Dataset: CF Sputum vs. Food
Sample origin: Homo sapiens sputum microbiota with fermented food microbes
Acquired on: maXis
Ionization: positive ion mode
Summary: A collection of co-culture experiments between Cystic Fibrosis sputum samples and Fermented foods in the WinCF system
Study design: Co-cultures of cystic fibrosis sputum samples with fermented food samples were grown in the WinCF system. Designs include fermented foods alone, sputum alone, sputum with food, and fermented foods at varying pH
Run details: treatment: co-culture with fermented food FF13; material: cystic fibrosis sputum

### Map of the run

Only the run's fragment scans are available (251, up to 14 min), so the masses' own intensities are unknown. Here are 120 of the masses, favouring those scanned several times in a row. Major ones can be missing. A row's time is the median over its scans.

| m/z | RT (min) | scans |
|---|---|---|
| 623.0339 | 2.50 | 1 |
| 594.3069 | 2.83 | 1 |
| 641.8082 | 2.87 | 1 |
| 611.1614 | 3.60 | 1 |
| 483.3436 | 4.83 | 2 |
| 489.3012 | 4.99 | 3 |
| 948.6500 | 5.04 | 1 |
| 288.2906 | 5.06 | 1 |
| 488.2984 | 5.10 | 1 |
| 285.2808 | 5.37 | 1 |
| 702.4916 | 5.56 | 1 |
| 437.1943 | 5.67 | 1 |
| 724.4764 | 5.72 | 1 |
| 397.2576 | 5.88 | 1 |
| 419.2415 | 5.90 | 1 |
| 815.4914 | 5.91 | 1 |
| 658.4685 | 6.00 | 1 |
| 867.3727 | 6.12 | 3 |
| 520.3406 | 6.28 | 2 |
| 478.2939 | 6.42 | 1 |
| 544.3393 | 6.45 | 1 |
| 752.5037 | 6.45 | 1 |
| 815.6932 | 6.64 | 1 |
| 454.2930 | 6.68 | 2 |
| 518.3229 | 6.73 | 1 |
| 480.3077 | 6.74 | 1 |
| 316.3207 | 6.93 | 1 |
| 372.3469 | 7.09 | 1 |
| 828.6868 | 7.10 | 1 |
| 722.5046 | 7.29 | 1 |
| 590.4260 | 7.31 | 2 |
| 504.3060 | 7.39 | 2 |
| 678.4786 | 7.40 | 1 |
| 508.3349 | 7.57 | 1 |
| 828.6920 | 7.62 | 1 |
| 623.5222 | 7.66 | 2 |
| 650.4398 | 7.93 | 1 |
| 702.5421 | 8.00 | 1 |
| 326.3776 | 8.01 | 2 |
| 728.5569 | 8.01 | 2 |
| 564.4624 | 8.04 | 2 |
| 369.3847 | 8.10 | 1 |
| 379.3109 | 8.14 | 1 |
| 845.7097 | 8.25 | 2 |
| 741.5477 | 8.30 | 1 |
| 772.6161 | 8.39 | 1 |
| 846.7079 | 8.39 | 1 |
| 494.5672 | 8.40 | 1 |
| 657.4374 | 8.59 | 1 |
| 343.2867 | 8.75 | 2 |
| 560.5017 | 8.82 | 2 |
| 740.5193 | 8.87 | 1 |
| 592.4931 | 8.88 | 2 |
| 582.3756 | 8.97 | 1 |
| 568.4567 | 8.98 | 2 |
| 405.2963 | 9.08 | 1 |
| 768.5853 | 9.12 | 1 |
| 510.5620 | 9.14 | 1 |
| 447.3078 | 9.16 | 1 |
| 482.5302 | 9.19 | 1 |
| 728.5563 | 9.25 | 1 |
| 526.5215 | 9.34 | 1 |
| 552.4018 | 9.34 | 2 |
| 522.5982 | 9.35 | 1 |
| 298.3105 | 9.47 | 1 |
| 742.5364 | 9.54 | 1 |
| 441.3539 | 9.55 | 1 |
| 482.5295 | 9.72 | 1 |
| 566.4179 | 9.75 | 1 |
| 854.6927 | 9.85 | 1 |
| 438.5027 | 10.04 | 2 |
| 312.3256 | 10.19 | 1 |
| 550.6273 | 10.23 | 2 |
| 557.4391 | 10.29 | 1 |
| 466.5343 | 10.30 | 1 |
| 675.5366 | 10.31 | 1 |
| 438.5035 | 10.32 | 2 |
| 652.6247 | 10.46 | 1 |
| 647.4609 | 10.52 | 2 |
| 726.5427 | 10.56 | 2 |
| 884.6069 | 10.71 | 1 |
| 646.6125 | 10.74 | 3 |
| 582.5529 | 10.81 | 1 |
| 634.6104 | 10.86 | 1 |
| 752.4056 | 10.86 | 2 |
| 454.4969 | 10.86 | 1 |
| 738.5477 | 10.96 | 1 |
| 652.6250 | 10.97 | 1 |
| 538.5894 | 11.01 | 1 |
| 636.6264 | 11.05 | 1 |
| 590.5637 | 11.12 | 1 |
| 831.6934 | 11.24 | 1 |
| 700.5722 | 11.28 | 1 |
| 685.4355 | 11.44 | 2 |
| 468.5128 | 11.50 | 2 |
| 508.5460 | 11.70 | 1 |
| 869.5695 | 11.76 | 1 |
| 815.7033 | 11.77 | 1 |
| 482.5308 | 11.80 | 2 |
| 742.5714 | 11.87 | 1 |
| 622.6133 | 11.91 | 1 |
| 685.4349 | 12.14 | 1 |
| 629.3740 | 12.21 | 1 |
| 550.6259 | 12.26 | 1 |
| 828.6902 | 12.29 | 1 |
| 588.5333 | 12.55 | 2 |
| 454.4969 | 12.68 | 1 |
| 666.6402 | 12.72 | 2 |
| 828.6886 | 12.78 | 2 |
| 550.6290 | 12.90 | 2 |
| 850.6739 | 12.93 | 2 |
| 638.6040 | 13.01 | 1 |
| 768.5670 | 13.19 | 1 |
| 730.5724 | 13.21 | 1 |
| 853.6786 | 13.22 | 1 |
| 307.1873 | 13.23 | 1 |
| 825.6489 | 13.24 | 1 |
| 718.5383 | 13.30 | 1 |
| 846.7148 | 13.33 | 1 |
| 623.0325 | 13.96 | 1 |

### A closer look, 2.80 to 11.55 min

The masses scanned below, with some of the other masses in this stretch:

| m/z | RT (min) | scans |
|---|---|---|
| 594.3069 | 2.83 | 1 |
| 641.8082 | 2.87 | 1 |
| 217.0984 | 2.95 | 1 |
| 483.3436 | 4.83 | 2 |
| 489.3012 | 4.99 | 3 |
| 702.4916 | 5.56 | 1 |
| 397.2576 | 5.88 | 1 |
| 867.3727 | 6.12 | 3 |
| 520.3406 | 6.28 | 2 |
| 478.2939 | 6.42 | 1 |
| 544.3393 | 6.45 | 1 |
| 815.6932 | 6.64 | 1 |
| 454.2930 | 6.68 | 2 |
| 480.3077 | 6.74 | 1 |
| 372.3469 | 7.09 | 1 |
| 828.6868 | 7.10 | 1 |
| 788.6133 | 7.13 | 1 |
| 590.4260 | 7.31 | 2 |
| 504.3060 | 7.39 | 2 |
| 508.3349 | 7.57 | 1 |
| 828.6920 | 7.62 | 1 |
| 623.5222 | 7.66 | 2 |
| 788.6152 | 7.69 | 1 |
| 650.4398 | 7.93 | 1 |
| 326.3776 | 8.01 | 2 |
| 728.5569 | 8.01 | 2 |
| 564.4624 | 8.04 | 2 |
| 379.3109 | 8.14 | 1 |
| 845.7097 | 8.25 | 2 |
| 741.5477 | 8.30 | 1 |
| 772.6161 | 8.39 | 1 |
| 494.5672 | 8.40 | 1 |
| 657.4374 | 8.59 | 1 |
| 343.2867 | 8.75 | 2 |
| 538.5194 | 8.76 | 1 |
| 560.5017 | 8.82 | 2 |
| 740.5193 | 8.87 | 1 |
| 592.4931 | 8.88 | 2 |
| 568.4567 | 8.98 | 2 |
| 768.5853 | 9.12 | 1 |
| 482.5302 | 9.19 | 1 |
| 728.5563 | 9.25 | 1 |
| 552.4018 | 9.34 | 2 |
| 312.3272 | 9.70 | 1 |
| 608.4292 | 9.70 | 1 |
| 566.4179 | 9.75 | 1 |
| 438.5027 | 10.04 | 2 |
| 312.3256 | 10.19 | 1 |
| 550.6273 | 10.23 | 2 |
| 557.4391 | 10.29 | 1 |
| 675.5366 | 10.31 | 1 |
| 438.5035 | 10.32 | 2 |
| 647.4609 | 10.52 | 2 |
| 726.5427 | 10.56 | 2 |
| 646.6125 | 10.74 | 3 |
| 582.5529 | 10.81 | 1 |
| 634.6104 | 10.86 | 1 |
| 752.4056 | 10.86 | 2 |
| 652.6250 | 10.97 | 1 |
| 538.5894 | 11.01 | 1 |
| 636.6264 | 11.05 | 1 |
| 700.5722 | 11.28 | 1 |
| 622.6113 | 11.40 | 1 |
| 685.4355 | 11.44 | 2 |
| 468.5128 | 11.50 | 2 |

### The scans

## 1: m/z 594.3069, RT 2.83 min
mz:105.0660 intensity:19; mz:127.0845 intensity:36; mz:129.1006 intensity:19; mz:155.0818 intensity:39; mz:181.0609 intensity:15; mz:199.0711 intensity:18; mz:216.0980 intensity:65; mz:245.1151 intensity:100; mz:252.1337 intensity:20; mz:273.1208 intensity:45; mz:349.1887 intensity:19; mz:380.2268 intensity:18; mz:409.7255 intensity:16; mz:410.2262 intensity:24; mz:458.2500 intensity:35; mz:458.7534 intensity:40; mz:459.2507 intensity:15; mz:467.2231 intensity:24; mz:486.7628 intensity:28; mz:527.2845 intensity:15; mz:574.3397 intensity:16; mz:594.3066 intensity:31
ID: Low-mass fragments fit 155.0818 C7H11N2O2+, 105.0660 C3H9N2O2+.

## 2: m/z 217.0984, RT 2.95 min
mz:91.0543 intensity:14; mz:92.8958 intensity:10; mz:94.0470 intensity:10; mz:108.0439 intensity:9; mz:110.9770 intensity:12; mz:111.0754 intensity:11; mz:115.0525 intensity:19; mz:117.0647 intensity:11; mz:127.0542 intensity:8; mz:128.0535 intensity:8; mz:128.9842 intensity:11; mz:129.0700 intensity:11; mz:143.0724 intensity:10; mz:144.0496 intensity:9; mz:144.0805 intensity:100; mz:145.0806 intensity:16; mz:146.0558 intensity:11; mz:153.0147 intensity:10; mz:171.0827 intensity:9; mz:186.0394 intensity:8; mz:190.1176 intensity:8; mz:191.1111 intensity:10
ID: Low-mass fragments fit 144.0805 C10H10N+, 129.0700 C10H9+, 127.0542 C10H7+, 91.0543 C7H7+.

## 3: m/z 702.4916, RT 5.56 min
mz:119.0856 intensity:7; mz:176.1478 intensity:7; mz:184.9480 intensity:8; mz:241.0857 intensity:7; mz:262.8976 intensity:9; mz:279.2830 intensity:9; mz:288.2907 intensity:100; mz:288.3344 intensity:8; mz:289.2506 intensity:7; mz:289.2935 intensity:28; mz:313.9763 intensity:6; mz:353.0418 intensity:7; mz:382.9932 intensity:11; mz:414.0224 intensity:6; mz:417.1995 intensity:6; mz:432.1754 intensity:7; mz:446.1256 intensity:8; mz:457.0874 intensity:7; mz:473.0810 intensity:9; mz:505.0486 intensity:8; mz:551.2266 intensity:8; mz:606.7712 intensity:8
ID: Low-mass fragments fit 119.0856 C9H11+. Tentative formulas, best first: C34H73NO11P+ 0.23.

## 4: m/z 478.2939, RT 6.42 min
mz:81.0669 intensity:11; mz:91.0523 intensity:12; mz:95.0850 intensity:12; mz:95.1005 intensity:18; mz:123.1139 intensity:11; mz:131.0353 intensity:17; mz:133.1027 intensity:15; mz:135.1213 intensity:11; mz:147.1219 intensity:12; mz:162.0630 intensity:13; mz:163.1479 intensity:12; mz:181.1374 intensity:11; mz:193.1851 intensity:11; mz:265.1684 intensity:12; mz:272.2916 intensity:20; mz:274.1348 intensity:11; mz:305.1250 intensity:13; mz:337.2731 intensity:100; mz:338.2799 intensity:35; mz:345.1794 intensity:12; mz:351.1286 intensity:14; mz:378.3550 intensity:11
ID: Composition C23H45NO7P+; not identified further.

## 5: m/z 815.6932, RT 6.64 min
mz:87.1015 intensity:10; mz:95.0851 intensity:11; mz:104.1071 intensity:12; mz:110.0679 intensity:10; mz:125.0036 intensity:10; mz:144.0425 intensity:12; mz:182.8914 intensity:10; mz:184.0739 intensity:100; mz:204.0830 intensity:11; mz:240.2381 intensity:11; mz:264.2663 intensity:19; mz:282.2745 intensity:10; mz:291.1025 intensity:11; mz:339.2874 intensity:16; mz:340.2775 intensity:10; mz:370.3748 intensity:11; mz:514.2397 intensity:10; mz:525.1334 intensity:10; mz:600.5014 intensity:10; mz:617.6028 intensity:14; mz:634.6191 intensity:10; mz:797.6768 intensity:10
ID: Low-mass fragments fit 104.1071 C5H14NO+, 95.0851 C7H11+.

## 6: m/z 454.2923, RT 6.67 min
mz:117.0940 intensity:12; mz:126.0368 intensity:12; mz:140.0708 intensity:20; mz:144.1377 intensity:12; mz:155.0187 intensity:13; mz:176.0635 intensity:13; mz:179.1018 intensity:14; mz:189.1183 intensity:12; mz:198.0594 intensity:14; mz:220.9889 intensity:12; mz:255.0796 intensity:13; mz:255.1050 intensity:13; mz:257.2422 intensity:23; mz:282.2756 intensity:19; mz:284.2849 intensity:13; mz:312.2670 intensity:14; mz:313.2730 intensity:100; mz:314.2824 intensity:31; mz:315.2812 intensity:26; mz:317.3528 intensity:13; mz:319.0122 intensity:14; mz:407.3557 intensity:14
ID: [M+H]+ of LPE 16:0, C21H44NO7P (rule-based lipid annotation).

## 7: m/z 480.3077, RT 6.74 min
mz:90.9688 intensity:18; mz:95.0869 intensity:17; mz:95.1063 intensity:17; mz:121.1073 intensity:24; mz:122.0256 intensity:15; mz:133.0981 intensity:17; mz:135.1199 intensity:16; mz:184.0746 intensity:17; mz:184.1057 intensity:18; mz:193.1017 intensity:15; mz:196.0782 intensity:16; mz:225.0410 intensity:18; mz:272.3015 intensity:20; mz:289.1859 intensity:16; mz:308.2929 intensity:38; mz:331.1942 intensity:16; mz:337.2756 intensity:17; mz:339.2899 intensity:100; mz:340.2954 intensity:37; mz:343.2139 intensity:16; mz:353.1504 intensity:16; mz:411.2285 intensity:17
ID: Ion formula probably C25H42N3O6+.

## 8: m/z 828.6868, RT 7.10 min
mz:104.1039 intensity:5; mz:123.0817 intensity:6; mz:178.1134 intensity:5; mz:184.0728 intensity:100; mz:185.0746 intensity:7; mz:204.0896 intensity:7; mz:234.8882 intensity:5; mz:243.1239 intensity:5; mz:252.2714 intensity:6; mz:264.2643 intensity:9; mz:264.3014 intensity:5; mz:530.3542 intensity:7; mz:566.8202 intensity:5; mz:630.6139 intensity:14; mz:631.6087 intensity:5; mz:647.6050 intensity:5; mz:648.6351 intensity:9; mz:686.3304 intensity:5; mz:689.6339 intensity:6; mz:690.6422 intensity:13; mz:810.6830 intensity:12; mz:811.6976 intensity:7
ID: ether phosphatidylcholine; PC O-40:2; C48H94NO7P; [M+H]+.

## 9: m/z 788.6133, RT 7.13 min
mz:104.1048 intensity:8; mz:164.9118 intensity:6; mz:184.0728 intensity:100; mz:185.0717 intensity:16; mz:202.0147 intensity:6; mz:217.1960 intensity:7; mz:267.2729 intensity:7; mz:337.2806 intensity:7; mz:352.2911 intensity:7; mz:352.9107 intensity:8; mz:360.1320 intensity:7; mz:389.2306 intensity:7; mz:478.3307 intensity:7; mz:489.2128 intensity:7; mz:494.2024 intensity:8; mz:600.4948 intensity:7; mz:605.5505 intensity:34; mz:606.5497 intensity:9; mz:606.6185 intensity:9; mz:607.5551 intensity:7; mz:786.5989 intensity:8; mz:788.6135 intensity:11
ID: Level 3: PC 36:1 | C44H86NO8P | [M+H]+.

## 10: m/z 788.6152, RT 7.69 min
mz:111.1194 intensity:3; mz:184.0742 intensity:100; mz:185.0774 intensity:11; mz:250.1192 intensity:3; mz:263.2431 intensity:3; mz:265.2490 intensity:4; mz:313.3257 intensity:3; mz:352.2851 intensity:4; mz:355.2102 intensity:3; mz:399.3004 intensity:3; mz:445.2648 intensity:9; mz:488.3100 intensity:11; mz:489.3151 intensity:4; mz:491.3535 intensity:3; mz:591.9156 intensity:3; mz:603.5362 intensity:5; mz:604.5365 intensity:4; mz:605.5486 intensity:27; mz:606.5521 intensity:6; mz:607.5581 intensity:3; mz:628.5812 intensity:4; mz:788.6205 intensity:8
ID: PC 36:1, C44H86NO8P, [M+H]+; phosphatidylcholine by its class-specific fragments.

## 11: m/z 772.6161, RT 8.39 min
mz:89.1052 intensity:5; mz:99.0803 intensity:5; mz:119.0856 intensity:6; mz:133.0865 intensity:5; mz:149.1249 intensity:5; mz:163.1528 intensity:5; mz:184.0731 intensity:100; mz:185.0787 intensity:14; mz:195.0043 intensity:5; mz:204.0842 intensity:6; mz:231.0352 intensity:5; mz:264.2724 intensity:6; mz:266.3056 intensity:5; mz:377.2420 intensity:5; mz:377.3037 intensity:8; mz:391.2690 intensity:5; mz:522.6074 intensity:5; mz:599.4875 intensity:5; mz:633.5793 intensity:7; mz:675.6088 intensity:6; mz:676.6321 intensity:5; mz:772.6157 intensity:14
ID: Low-mass fragments fit 133.0865 C6H13O3+, 119.0856 C9H11+.

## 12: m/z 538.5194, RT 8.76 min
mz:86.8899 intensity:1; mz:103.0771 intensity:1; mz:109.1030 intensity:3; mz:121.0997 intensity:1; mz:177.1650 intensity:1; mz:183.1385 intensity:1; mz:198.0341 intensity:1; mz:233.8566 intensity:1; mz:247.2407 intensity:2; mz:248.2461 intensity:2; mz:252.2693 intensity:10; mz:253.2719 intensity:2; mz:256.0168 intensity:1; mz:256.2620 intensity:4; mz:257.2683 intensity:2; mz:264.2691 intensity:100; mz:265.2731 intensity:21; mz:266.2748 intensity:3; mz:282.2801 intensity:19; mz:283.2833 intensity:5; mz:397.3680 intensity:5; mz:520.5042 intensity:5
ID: Lipid: Cer 18:1;O2/16:0 (C34H67NO3, [M+H]+).

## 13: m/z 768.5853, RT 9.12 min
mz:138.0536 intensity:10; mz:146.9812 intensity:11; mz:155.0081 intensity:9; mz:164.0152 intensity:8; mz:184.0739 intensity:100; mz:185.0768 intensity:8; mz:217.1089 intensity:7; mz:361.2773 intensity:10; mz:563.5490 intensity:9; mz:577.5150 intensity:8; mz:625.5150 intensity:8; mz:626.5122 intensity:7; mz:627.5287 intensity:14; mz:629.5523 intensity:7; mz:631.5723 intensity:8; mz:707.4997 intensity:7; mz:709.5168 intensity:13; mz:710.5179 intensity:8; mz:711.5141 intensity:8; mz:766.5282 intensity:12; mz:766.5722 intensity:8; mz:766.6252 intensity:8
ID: No confident match or formula.

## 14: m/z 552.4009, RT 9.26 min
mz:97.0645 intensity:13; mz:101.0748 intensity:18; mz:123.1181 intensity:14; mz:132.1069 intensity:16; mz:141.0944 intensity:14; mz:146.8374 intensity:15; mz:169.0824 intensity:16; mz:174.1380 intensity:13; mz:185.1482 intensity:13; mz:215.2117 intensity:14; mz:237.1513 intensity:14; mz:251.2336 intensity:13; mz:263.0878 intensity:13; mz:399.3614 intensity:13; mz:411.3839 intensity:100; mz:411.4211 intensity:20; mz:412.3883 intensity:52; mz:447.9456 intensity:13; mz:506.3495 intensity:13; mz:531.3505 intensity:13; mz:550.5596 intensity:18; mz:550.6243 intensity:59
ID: lysophosphatidylethanolamine; LPE 23:0; C28H58NO7P; [M+H]+.

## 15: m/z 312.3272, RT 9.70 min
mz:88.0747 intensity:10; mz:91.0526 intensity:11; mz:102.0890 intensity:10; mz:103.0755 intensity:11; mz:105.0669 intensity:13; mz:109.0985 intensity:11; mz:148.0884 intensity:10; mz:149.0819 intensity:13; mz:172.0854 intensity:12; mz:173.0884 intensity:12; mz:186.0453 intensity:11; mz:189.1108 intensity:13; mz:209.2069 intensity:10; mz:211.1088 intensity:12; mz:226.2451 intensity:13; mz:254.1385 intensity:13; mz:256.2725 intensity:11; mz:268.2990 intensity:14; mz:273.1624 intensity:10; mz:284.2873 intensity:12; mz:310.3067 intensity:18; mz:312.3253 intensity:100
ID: Ion formula probably C20H42NO+. The call may need more than this one scan. Some main peaks are unassigned, so the spectrum may be mixed.

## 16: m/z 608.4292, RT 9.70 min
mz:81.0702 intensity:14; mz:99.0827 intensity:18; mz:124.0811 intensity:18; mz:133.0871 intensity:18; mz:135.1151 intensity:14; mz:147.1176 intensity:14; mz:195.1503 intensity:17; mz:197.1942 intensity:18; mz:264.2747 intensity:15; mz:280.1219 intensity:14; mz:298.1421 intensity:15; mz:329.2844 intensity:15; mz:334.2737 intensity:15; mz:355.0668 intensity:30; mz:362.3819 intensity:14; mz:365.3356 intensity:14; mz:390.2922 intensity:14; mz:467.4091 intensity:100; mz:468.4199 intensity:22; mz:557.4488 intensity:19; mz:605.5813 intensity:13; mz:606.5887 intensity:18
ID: PE 26:0, C31H62NO8P, [M+H]+; phosphatidylethanolamine by its class-specific fragments.

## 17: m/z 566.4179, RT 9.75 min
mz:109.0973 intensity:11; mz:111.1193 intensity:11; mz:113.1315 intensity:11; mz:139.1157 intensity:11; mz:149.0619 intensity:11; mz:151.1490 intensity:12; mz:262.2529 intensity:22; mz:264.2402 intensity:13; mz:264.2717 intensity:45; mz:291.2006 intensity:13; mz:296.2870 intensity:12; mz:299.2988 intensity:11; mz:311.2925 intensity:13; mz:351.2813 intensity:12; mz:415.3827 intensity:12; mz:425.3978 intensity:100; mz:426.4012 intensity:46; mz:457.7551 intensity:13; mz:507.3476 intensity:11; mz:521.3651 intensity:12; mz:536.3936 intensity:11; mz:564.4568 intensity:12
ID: LPE 24:0, C29H60NO7P, [M+H]+; lysophosphatidylethanolamine by its class-specific fragments.

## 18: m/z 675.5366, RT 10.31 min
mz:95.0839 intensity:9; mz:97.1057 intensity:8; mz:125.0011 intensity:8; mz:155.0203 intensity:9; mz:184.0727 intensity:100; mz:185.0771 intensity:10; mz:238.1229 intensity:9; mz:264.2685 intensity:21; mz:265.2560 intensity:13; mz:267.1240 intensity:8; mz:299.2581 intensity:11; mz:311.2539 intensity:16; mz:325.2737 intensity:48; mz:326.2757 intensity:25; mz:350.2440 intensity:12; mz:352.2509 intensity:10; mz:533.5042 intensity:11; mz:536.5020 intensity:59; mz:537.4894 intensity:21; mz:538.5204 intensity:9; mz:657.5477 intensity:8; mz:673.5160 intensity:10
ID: Not annotated.

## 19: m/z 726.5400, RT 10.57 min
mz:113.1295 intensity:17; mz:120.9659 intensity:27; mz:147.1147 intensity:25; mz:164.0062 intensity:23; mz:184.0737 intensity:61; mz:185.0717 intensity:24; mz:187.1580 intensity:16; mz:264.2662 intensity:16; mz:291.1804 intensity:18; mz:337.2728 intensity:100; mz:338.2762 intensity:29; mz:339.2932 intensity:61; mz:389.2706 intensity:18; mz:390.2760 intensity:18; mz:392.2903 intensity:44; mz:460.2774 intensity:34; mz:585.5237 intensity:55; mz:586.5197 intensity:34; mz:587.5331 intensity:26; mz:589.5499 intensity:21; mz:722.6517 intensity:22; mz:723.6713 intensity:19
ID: Formula only (level 4): ion C41H77NO7P+; adduct uncertain.

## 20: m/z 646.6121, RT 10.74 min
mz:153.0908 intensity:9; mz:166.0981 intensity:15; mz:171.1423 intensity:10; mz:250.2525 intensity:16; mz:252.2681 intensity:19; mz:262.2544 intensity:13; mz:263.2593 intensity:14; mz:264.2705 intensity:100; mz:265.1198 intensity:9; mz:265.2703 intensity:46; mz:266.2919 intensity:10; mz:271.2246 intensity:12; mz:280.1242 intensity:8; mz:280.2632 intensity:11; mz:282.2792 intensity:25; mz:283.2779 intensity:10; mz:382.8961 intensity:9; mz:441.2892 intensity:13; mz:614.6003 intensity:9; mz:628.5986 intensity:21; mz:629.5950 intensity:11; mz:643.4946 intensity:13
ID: Cer 18:1;O2/24:2, C42H79NO3, [M+H]+; ceramide by its class-specific fragments. Double-bond positions are not determined.

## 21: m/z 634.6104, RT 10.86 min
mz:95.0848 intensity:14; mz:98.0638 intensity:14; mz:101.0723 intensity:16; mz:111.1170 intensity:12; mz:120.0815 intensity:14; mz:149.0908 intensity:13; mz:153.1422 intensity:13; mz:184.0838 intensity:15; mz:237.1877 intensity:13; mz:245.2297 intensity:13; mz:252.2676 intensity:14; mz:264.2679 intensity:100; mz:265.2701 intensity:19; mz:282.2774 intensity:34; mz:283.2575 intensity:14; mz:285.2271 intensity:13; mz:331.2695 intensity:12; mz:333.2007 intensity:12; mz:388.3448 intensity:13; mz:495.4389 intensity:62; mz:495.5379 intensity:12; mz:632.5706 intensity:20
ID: [M+H]+ of Cer 18:1;O2/23:1, C41H79NO3 (rule-based lipid annotation).

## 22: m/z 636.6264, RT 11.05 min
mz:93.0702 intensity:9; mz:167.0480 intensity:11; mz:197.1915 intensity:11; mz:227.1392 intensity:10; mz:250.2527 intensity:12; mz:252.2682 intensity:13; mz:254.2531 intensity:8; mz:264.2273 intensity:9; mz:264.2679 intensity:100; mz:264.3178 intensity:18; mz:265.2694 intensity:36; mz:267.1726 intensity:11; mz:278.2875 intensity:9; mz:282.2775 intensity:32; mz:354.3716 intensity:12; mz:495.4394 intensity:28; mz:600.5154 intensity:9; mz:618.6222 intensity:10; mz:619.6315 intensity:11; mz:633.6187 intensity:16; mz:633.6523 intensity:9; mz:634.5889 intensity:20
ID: [M+H]+ of Cer 18:1;O2/23:0, C41H81NO3 (rule-based lipid annotation).

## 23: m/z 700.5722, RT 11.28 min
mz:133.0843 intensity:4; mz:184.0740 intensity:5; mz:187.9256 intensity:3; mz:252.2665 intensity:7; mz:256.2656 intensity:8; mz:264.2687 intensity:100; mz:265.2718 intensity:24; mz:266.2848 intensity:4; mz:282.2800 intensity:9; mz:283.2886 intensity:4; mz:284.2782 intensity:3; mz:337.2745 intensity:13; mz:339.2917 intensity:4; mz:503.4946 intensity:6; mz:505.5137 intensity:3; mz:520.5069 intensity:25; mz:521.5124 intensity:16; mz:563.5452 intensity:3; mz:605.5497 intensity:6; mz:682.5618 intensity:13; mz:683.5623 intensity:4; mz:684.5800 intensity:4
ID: hexosylceramide; HexCer 18:1;O2/16:0; C40H77NO8; [M+H]+.

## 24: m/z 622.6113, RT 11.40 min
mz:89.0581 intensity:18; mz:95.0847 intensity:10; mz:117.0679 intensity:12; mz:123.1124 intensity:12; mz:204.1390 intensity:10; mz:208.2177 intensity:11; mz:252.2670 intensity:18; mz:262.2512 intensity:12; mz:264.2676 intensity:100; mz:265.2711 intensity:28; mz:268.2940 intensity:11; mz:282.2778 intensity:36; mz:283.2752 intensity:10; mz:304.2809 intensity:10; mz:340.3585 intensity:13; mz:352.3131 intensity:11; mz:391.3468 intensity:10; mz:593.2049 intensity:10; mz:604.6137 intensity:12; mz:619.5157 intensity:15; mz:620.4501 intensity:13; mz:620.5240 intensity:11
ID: The fragments point to ceramide: Cer 18:1;O2/22:0, C40H79NO3, [M+H]+.

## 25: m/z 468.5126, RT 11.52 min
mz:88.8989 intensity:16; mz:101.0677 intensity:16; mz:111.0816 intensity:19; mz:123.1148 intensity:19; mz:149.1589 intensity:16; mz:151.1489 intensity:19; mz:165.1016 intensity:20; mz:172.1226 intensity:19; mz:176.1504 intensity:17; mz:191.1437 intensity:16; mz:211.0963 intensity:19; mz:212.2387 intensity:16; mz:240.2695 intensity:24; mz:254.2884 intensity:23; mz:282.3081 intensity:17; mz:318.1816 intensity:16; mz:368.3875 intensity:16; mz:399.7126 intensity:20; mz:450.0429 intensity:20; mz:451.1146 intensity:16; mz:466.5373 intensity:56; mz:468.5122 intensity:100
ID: Low-mass fragments fit 151.1489 C11H19+.

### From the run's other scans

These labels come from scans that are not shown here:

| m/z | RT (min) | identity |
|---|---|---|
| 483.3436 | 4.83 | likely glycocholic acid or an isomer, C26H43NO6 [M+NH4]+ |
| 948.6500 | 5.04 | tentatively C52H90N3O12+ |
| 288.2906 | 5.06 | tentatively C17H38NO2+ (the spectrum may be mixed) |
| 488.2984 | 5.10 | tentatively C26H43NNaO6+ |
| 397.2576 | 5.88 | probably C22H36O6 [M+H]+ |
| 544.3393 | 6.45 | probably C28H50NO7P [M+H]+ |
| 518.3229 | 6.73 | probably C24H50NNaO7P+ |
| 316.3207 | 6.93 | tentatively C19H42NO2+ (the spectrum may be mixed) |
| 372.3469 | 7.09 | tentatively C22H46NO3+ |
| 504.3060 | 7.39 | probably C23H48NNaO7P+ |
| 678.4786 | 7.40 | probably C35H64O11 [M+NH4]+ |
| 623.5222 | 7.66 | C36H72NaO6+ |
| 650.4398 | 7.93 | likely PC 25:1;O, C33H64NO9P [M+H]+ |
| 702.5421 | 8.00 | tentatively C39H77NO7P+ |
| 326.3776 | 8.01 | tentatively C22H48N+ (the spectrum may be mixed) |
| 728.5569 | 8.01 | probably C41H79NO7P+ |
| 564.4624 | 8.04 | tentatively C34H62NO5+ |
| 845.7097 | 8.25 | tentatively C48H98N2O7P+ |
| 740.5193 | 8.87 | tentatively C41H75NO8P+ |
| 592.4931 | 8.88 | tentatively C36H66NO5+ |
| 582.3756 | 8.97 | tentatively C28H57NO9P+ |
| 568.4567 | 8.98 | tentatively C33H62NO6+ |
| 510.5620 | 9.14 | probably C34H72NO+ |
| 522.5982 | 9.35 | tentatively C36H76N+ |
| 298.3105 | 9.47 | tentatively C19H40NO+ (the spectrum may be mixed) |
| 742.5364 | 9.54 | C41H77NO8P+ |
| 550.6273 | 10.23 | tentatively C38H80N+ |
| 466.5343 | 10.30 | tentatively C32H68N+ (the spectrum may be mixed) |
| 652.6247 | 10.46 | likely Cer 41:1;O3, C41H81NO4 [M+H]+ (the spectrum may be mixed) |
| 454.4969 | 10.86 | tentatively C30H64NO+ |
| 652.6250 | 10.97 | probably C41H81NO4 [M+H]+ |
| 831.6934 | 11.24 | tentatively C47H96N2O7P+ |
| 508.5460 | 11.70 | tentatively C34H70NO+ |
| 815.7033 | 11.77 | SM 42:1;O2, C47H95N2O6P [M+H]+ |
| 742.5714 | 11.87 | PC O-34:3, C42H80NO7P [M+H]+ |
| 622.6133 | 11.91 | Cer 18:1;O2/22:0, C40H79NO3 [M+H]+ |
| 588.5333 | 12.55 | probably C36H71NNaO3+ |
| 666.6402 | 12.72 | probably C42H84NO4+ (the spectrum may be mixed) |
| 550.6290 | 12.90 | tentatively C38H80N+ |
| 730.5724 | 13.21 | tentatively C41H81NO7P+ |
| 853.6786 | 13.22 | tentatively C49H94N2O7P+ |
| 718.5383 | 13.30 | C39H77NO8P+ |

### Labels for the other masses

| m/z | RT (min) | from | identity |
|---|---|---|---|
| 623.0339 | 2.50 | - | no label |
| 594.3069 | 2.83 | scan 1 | no label |
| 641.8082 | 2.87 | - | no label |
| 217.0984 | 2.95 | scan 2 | no label |
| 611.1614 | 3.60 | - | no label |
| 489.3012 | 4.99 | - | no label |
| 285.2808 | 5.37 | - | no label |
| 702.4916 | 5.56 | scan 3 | no label |
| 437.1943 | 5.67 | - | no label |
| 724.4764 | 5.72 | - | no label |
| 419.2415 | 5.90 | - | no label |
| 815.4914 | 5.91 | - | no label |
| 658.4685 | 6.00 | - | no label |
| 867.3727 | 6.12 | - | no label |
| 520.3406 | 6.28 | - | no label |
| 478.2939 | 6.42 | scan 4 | probably C23H45NO7P+ |
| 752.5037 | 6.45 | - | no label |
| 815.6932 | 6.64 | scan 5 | no label |
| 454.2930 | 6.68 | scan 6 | LPE 16:0, C21H44NO7P [M+H]+ |
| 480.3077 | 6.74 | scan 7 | tentatively C25H42N3O6+ |
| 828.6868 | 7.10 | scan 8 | PC O-40:2, C48H94NO7P [M+H]+ |
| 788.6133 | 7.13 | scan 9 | PC 36:1, C44H86NO8P [M+H]+ |
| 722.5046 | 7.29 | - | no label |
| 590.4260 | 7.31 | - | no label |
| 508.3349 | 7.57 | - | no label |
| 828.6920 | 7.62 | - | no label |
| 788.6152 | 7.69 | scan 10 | PC 36:1, C44H86NO8P [M+H]+ |
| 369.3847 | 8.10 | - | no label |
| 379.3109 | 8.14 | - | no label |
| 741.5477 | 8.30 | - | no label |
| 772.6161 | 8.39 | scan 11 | no label |
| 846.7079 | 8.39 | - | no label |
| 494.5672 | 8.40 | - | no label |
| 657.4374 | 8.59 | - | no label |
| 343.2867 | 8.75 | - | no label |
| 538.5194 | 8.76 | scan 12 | Cer 18:1;O2/16:0, C34H67NO3 [M+H]+ |
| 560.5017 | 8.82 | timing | probably [M+Na]+ of the molecule that gives 538.5194 (Cer 18:1;O2/16:0) |
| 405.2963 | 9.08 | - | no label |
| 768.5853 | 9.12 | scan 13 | no label |
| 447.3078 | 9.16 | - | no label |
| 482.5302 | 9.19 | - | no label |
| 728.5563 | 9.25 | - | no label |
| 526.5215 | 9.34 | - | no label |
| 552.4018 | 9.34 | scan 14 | LPE 23:0, C28H58NO7P [M+H]+ |
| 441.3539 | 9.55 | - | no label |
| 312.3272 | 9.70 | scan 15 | tentatively C20H42NO+ (the spectrum may be mixed) |
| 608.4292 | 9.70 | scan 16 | PE 26:0, C31H62NO8P [M+H]+ |
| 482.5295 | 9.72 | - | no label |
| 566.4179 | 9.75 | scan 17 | LPE 24:0, C29H60NO7P [M+H]+ |
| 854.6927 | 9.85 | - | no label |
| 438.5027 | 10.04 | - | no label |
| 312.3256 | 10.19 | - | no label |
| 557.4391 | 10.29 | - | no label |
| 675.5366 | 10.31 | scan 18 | no label |
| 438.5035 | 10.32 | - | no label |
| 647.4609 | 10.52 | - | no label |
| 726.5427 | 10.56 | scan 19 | C41H77NO7P+ |
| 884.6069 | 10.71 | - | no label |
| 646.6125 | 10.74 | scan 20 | Cer 18:1;O2/24:2, C42H79NO3 [M+H]+ |
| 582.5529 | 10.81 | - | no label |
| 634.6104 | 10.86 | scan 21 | Cer 18:1;O2/23:1, C41H79NO3 [M+H]+ |
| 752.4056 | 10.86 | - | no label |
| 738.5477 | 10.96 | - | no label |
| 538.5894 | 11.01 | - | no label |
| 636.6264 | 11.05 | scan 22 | Cer 18:1;O2/23:0, C41H81NO3 [M+H]+ |
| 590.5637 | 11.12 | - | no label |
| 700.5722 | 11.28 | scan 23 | HexCer 18:1;O2/16:0, C40H77NO8 [M+H]+ |
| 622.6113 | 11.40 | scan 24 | Cer 18:1;O2/22:0, C40H79NO3 [M+H]+ |
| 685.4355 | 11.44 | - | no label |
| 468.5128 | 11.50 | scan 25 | no label |
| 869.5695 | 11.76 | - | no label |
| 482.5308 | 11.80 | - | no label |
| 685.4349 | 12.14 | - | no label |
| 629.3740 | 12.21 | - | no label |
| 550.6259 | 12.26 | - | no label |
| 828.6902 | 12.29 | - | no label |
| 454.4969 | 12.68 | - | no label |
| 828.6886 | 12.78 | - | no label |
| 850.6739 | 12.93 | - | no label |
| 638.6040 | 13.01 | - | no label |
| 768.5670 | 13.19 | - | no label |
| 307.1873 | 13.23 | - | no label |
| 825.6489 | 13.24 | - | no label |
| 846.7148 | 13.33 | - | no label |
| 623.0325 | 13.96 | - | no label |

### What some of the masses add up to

- At 8.76 min, 2 masses probably come from one molecule, Cer 18:1;O2/16:0 (C34H67NO3): 538.5194 [M+H]+ and 560.5017 [M+Na]+.